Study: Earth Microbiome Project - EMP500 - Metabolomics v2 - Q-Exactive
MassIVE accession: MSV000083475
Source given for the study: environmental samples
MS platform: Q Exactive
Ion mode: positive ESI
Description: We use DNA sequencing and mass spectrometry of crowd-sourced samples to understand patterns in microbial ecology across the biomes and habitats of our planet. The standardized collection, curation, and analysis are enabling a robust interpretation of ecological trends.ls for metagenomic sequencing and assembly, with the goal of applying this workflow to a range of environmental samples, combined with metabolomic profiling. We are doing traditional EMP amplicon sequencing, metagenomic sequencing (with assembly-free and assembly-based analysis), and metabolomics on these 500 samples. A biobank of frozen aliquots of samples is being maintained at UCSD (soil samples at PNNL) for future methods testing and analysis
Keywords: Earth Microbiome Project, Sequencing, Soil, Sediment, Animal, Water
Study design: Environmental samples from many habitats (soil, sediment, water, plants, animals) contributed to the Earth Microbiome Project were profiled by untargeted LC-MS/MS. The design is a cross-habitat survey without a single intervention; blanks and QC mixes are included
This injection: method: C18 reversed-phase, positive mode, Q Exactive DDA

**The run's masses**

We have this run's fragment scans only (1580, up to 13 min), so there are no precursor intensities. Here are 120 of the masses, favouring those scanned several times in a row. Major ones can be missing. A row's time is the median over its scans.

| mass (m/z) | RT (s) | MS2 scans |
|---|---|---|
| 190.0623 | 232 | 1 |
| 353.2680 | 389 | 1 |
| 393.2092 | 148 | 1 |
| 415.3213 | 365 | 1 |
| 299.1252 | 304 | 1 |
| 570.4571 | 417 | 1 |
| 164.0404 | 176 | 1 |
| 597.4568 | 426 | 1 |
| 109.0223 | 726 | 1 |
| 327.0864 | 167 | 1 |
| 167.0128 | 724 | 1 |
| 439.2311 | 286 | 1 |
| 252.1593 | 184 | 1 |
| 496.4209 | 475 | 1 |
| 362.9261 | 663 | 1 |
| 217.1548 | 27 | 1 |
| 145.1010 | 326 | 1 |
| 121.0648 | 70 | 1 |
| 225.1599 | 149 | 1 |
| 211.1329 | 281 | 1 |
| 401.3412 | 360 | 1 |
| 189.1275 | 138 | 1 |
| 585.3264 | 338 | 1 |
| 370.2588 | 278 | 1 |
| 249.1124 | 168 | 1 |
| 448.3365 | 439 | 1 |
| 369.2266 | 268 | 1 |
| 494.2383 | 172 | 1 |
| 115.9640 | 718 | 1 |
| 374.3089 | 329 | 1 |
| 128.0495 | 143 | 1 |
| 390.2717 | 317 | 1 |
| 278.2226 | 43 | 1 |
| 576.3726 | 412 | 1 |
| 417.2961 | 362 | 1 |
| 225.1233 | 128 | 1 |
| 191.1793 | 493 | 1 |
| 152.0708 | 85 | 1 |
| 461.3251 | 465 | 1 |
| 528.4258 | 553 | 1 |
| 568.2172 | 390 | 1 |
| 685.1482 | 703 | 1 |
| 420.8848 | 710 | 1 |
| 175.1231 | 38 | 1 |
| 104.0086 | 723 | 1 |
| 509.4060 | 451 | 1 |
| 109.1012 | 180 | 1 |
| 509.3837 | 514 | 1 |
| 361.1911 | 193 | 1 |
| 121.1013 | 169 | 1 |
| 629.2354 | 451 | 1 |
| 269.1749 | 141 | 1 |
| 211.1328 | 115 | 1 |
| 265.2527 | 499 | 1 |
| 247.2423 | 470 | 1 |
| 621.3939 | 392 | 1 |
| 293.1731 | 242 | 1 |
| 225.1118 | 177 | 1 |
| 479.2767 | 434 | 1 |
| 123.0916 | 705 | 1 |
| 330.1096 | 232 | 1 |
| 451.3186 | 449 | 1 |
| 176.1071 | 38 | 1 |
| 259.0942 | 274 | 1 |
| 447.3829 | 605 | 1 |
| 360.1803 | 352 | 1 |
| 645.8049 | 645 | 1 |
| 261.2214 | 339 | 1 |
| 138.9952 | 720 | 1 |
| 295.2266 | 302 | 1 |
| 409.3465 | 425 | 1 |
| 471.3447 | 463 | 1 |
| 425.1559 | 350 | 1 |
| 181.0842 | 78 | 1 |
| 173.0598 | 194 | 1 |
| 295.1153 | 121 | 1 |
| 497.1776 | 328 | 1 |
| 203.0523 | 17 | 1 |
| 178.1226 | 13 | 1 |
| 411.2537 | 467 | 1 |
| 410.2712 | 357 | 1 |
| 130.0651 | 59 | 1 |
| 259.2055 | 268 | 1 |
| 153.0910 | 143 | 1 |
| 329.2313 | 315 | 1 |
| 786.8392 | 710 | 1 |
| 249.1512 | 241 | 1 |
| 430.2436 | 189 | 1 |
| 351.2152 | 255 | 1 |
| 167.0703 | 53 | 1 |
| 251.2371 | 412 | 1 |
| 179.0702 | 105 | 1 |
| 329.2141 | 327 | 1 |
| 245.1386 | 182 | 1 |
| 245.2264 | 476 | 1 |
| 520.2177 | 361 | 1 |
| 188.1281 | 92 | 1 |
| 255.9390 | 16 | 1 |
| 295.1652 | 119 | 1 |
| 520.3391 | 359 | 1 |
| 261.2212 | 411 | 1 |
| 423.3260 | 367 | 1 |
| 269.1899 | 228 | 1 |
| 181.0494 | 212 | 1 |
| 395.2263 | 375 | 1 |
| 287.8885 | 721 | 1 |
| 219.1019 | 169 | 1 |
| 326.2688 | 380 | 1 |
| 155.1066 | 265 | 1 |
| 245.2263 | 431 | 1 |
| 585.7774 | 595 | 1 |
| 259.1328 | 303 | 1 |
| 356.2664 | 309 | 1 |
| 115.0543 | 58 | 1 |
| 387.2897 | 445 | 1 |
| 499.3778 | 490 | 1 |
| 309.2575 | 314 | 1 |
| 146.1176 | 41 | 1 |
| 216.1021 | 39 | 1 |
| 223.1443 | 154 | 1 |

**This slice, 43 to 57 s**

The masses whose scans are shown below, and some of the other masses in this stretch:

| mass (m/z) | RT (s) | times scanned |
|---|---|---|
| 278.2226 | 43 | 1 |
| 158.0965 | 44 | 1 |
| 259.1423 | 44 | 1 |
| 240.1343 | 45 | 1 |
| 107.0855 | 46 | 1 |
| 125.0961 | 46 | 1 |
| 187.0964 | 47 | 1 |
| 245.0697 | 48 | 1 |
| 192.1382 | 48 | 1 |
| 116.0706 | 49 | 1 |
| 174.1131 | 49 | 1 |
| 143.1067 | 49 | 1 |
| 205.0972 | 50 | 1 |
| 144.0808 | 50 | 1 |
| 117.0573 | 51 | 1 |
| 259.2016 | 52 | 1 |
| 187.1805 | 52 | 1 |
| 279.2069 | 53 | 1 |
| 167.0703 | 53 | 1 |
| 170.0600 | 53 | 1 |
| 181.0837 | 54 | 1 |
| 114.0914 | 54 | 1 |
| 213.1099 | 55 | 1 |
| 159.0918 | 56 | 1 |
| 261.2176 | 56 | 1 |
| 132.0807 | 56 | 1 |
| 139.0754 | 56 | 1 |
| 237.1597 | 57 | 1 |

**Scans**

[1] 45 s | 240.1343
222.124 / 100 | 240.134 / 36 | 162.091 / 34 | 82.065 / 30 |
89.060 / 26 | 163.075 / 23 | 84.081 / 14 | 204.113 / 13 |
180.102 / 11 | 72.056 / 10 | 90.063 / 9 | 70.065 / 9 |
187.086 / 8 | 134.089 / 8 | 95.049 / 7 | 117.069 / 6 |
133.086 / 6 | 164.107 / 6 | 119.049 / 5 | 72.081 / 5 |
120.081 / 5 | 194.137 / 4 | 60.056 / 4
C11H18N3O3+; most likely C11H17N3O3 as [M+H]+. No structure assigned.
Possible structures for C11H17N3O3 [M+H]+ (probability): CC12CC3CNC(=N)NC3(C)C(O)(CC1=O)O2: 0.25 | CC12CC3C4NC(=N)NC3(C)C(O)(CC1O4)O2: 0.11 | other: 0.64
Assigned peaks: 70.065: C4H8N+ | 72.081: C4H10N+ | 82.065: C5H8N+ | 84.081: C5H10N+ | 95.049: C6H7O+ | 117.069: C9H9+ | 119.049: C8H7O+ | 120.081: C8H10N+ | 162.091: C10H12NO+ (loss of CH6N2O2) | 163.075: C10H11O2+ (loss of CH7N3O) | 164.107: C10H14NO+ (loss of CH4N2O2) | 180.102: C10H14NO2+ (loss of CH4N2O) | 187.086: C11H11N2O+ (loss of 2 H2O + NH3) | 204.113: C11H14N3O+ (loss of 2 H2O) | 222.124: C11H16N3O2+ (loss of H2O) | 240.134: C11H18N3O3+ precursor

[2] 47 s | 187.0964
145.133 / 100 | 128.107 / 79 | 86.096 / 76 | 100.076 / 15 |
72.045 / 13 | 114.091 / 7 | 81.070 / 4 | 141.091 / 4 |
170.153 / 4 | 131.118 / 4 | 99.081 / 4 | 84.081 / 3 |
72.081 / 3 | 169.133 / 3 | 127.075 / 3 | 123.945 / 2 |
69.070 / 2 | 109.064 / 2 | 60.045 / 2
By mass alone: 114.091 C6H12NO+.

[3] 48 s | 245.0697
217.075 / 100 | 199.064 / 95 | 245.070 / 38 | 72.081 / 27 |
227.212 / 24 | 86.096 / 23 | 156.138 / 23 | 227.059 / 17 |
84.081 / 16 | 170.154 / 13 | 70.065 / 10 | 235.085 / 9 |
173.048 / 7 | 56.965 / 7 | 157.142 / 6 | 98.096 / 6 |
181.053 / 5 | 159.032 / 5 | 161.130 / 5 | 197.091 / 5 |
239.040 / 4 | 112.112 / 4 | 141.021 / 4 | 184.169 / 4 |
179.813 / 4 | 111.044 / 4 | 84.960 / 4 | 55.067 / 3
Reads as metal adduct ion. This scan alone may not settle the call.

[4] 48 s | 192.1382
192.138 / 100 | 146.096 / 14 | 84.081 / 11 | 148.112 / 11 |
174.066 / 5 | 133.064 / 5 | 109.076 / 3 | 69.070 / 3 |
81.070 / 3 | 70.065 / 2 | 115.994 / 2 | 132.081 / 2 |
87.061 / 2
The ion is C12H18NO+.
Assigned peaks: 69.070: C5H9+ | 70.065: C4H8N+ | 81.070: C6H9+ | 84.081: C5H10N+ | 132.081: C9H10N+ (loss of C3H8O) | 133.064: C9H9O+ (loss of C3H9N) | 146.096: C10H12N+ (loss of C2H6O) | 148.112: C10H14N+ (loss of C2H4O) | 192.138: C12H18NO+ precursor

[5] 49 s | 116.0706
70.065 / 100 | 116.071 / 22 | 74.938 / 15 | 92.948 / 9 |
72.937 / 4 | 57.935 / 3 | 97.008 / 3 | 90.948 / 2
[M+H]+ of C5H9NO2, probably Proline, O=C(O)C1CCCN1. Class: Carboxylic acids and derivatives.
Possible structures for C5H9NO2 [M+H]+ (probability): Proline, O=C(O)C1CCCN1: 0.80 | other: 0.20
Assigned peaks: 70.065: C4H8N+ pyrrolinium (proline/pyrrolidine immonium) | 116.071: C5H10NO2+ precursor

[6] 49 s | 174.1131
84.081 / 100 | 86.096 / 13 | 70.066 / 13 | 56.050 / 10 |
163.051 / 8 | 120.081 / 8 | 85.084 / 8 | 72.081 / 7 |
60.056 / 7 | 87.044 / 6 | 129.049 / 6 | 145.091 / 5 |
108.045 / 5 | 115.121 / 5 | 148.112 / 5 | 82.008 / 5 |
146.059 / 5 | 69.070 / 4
By mass alone: 87.044 C4H7O2+, 86.096 C5H12N+, 84.081 C5H10N+, 72.081 C4H10N+, 70.066 C4H8N+, 56.050 C3H6N+. Often a marker: 84.081 (lysine or pipecolate immonium); isomers are possible.

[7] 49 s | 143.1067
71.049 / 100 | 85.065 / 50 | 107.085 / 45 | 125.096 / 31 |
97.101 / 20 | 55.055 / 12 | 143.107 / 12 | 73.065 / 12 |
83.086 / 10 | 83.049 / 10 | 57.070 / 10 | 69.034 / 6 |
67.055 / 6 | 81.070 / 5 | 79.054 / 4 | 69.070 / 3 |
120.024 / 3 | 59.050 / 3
C8H15O2+; most likely C8H14O2 as [M+H]+. No structure assigned.
Assigned peaks: 55.055: C4H7+ (loss of C4H8O2) | 57.070: C4H9+ (loss of C4H6O2) | 67.055: C5H7+ (loss of C3H8O2) | 69.034: C4H5O+ (loss of C4H10O) | 71.049: C4H7O+ (loss of C4H8O) | 73.065: C4H9O+ (loss of C4H6O) | 81.070: C6H9+ (loss of C2H6O2) | 83.049: C5H7O+ (loss of C3H8O) | 83.086: C6H11+ (loss of C2H4O2) | 85.065: C5H9O+ (loss of C3H6O) | 97.101: C7H13+ (loss of CH2O2) | 107.085: C8H11+ (loss of 2 H2O) | 125.096: C8H13O+ (loss of H2O) | 143.107: C8H15O2+ precursor

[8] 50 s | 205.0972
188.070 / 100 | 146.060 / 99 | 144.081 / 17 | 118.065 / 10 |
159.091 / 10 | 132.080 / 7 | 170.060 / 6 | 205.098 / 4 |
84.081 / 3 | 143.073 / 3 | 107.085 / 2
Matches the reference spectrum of Tryptophan. Formula C11H12N2O2, ion [M+H]+, structure NC(Cc1c[nH]c2ccccc12)C(=O)O. The isomer O=C(O)CNCc1c[nH]c2ccccc12 fits about as well.
Assigned peaks: 118.065: C8H8N+ (loss of C3H5NO2) | 132.080: C9H10N+ (loss of C2H3NO2) | 144.081: C10H10N+ (loss of CH3NO2) | 146.060: C9H8NO+ (loss of C2H5NO) | 159.091: C10H11N2+ (loss of CH2O2) | 170.060: C11H8NO+ (loss of H2O + NH3) | 188.070: C11H10NO2+ (loss of NH3) | 205.098: C11H13N2O2+ precursor

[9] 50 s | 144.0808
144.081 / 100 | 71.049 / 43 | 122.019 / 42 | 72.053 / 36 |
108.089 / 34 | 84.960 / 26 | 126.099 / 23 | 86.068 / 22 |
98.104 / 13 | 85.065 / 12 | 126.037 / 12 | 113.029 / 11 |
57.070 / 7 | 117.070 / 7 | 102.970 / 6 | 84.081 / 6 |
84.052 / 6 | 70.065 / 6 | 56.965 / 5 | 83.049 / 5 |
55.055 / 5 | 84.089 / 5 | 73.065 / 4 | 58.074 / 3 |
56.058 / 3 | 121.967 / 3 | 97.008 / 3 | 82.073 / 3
Ion formula probably C10H10N+. This scan alone may not settle the call. Some main peaks are unassigned, so the spectrum may be mixed.

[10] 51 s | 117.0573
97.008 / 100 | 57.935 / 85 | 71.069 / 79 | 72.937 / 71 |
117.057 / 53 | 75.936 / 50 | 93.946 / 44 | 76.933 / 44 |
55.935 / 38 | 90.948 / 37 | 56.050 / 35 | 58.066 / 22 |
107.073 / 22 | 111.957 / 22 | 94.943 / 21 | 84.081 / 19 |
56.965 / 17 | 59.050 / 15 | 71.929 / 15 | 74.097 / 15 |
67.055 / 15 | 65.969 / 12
By mass alone: 67.055 C5H7+, 56.050 C3H6N+.

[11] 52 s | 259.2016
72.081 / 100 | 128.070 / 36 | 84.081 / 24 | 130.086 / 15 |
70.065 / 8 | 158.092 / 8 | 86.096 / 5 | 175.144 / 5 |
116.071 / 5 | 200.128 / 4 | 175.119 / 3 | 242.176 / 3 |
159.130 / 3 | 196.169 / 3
C13H27N2O3+; most likely C13H26N2O3 as [M+H]+. No structure assigned.
Assigned peaks: 70.065: C4H8N+ | 72.081: C4H10N+ | 84.081: C5H10N+ | 86.096: C5H12N+ | 116.071: C5H10NO2+ | 128.070: C6H10NO2+ | 130.086: C6H12NO2+ | 175.144: C8H19N2O2+ (loss of C5H8O) | 200.128: C10H18NO3+ (loss of C3H9N)

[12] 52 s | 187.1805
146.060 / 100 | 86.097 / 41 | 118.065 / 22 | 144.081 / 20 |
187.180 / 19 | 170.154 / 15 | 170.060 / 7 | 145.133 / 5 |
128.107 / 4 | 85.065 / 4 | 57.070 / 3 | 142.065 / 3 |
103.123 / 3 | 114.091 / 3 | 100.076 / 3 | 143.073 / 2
C10H23N2O+; most likely C10H22N2O as [M+H]+. No structure assigned. Some main peaks are unassigned, so the spectrum may be mixed.

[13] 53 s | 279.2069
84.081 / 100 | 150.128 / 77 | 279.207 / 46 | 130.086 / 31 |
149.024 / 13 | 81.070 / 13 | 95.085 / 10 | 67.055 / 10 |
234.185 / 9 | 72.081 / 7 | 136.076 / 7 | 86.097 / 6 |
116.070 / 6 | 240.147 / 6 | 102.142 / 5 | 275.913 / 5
The ion is C16H27N2O2+. Class: Carboxylic acids and derivatives.
Assigned peaks: 67.055: C5H7+ | 72.081: C4H10N+ | 81.070: C6H9+ | 84.081: C5H10N+ | 86.097: C5H12N+ | 95.085: C7H11+ | 116.070: C5H10NO2+ | 130.086: C6H12NO2+ | 136.076: C8H10NO+ | 150.128: C10H16N+ | 234.185: C15H24NO+ (loss of CH3NO) | 279.207: C16H27N2O2+ precursor

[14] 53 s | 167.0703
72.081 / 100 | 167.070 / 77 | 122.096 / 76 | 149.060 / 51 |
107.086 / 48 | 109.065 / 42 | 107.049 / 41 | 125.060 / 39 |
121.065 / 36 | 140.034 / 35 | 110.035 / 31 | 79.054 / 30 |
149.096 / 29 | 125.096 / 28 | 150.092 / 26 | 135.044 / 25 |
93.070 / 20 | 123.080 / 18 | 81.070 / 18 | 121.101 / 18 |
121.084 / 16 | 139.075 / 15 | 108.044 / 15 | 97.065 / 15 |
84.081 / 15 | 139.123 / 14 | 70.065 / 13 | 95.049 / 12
Neutral losses: H2O to 149.060, C2H2O to 125.060, CH2O2 to 121.065, C2H4O2 to 107.049. By mass alone: 139.075 C8H11O2+, 125.060 C7H9O2+, 123.080 C8H11O+, 121.065 C8H9O+, 110.035 C4H4N3O+, 109.065 C7H9O+, 108.044 C6H6NO+, 107.086 C8H11+, 107.049 C7H7O+, 97.065 C6H9O+, 95.049 C6H7O+, 93.070 C7H9+, 81.070 C6H9+, 79.054 C6H7+.

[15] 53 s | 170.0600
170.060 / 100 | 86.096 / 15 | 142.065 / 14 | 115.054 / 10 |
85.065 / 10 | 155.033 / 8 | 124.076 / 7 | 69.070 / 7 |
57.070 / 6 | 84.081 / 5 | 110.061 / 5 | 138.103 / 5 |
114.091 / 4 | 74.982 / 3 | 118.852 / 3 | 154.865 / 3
The ion is C11H8NO+. This scan alone may not settle the call.

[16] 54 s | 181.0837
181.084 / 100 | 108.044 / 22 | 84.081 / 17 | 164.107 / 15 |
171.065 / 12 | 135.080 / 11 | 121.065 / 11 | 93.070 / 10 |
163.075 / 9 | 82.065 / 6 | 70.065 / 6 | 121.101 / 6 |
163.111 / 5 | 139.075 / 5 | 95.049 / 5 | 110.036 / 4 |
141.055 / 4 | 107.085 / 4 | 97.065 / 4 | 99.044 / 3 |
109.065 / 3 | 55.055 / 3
By mass alone: 139.075 C8H11O2+, 109.065 C7H9O+, 108.044 C6H6NO+, 107.085 C8H11+, 99.044 C5H7O2+, 97.065 C6H9O+, 70.065 C4H8N+, 55.055 C4H7+. Often a marker: 70.065 (proline immonium); isomers are possible.

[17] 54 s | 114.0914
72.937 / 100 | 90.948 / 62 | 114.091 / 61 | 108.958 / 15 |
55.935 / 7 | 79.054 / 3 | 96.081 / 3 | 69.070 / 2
Ion formula probably C6H12NO+. Some main peaks are unassigned, so the spectrum may be mixed.

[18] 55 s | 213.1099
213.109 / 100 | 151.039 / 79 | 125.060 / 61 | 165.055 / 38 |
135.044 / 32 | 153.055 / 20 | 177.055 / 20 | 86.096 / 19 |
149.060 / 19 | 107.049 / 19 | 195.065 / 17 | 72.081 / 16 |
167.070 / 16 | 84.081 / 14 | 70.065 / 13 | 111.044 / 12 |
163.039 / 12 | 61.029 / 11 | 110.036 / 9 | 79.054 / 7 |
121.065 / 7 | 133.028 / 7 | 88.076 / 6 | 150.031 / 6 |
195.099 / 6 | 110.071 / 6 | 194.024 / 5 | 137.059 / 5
By mass alone: 153.055 C8H9O3+, 88.076 C4H10NO+, 84.081 C5H10N+, 72.081 C4H10N+, 70.065 C4H8N+, 61.029 C2H5O2+. Often a marker: 84.081 (lysine or pipecolate immonium), 70.065 (proline immonium); isomers are possible.

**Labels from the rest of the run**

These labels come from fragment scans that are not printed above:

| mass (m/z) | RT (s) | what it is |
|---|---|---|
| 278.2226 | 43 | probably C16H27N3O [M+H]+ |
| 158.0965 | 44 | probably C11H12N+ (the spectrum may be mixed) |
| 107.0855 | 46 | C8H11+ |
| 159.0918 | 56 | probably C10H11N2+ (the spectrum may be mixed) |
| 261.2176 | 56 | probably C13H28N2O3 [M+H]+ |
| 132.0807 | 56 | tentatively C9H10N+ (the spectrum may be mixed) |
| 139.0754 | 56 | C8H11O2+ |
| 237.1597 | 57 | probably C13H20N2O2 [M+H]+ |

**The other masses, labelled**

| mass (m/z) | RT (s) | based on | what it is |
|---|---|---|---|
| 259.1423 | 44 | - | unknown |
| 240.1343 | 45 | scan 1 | probably C11H17N3O3 [M+H]+ |
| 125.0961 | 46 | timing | probably [M+H-H2O]+ of the molecule that gives 143.1067 (C8H14O2) |
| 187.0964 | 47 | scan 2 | unknown |
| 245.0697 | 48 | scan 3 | probably a metal adduct ion |
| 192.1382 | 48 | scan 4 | C12H18NO+ |
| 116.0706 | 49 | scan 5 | likely Proline, C5H9NO2 [M+H]+ |
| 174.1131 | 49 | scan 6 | unknown |
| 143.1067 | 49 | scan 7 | probably C8H14O2 [M+H]+ |
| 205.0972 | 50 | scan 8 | putatively Tryptophan or an isomer, C11H12N2O2 [M+H]+ |
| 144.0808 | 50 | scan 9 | tentatively C10H10N+ (the spectrum may be mixed) |
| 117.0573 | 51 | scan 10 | unknown |
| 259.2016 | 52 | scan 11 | probably C13H26N2O3 [M+H]+ |
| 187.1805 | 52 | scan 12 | probably C10H22N2O [M+H]+ (the spectrum may be mixed) |
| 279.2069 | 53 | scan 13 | C16H27N2O2+ |
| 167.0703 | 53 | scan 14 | unknown |
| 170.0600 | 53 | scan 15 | probably C11H8NO+ |
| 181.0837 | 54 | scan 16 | unknown |
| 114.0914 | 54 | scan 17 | tentatively C6H12NO+ (the spectrum may be mixed) |
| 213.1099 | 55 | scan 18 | unknown |

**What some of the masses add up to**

- At 49 s, 2 masses probably come from one molecule, C8H14O2: 143.1067 [M+H]+ and 125.0961 [M+H-H2O]+.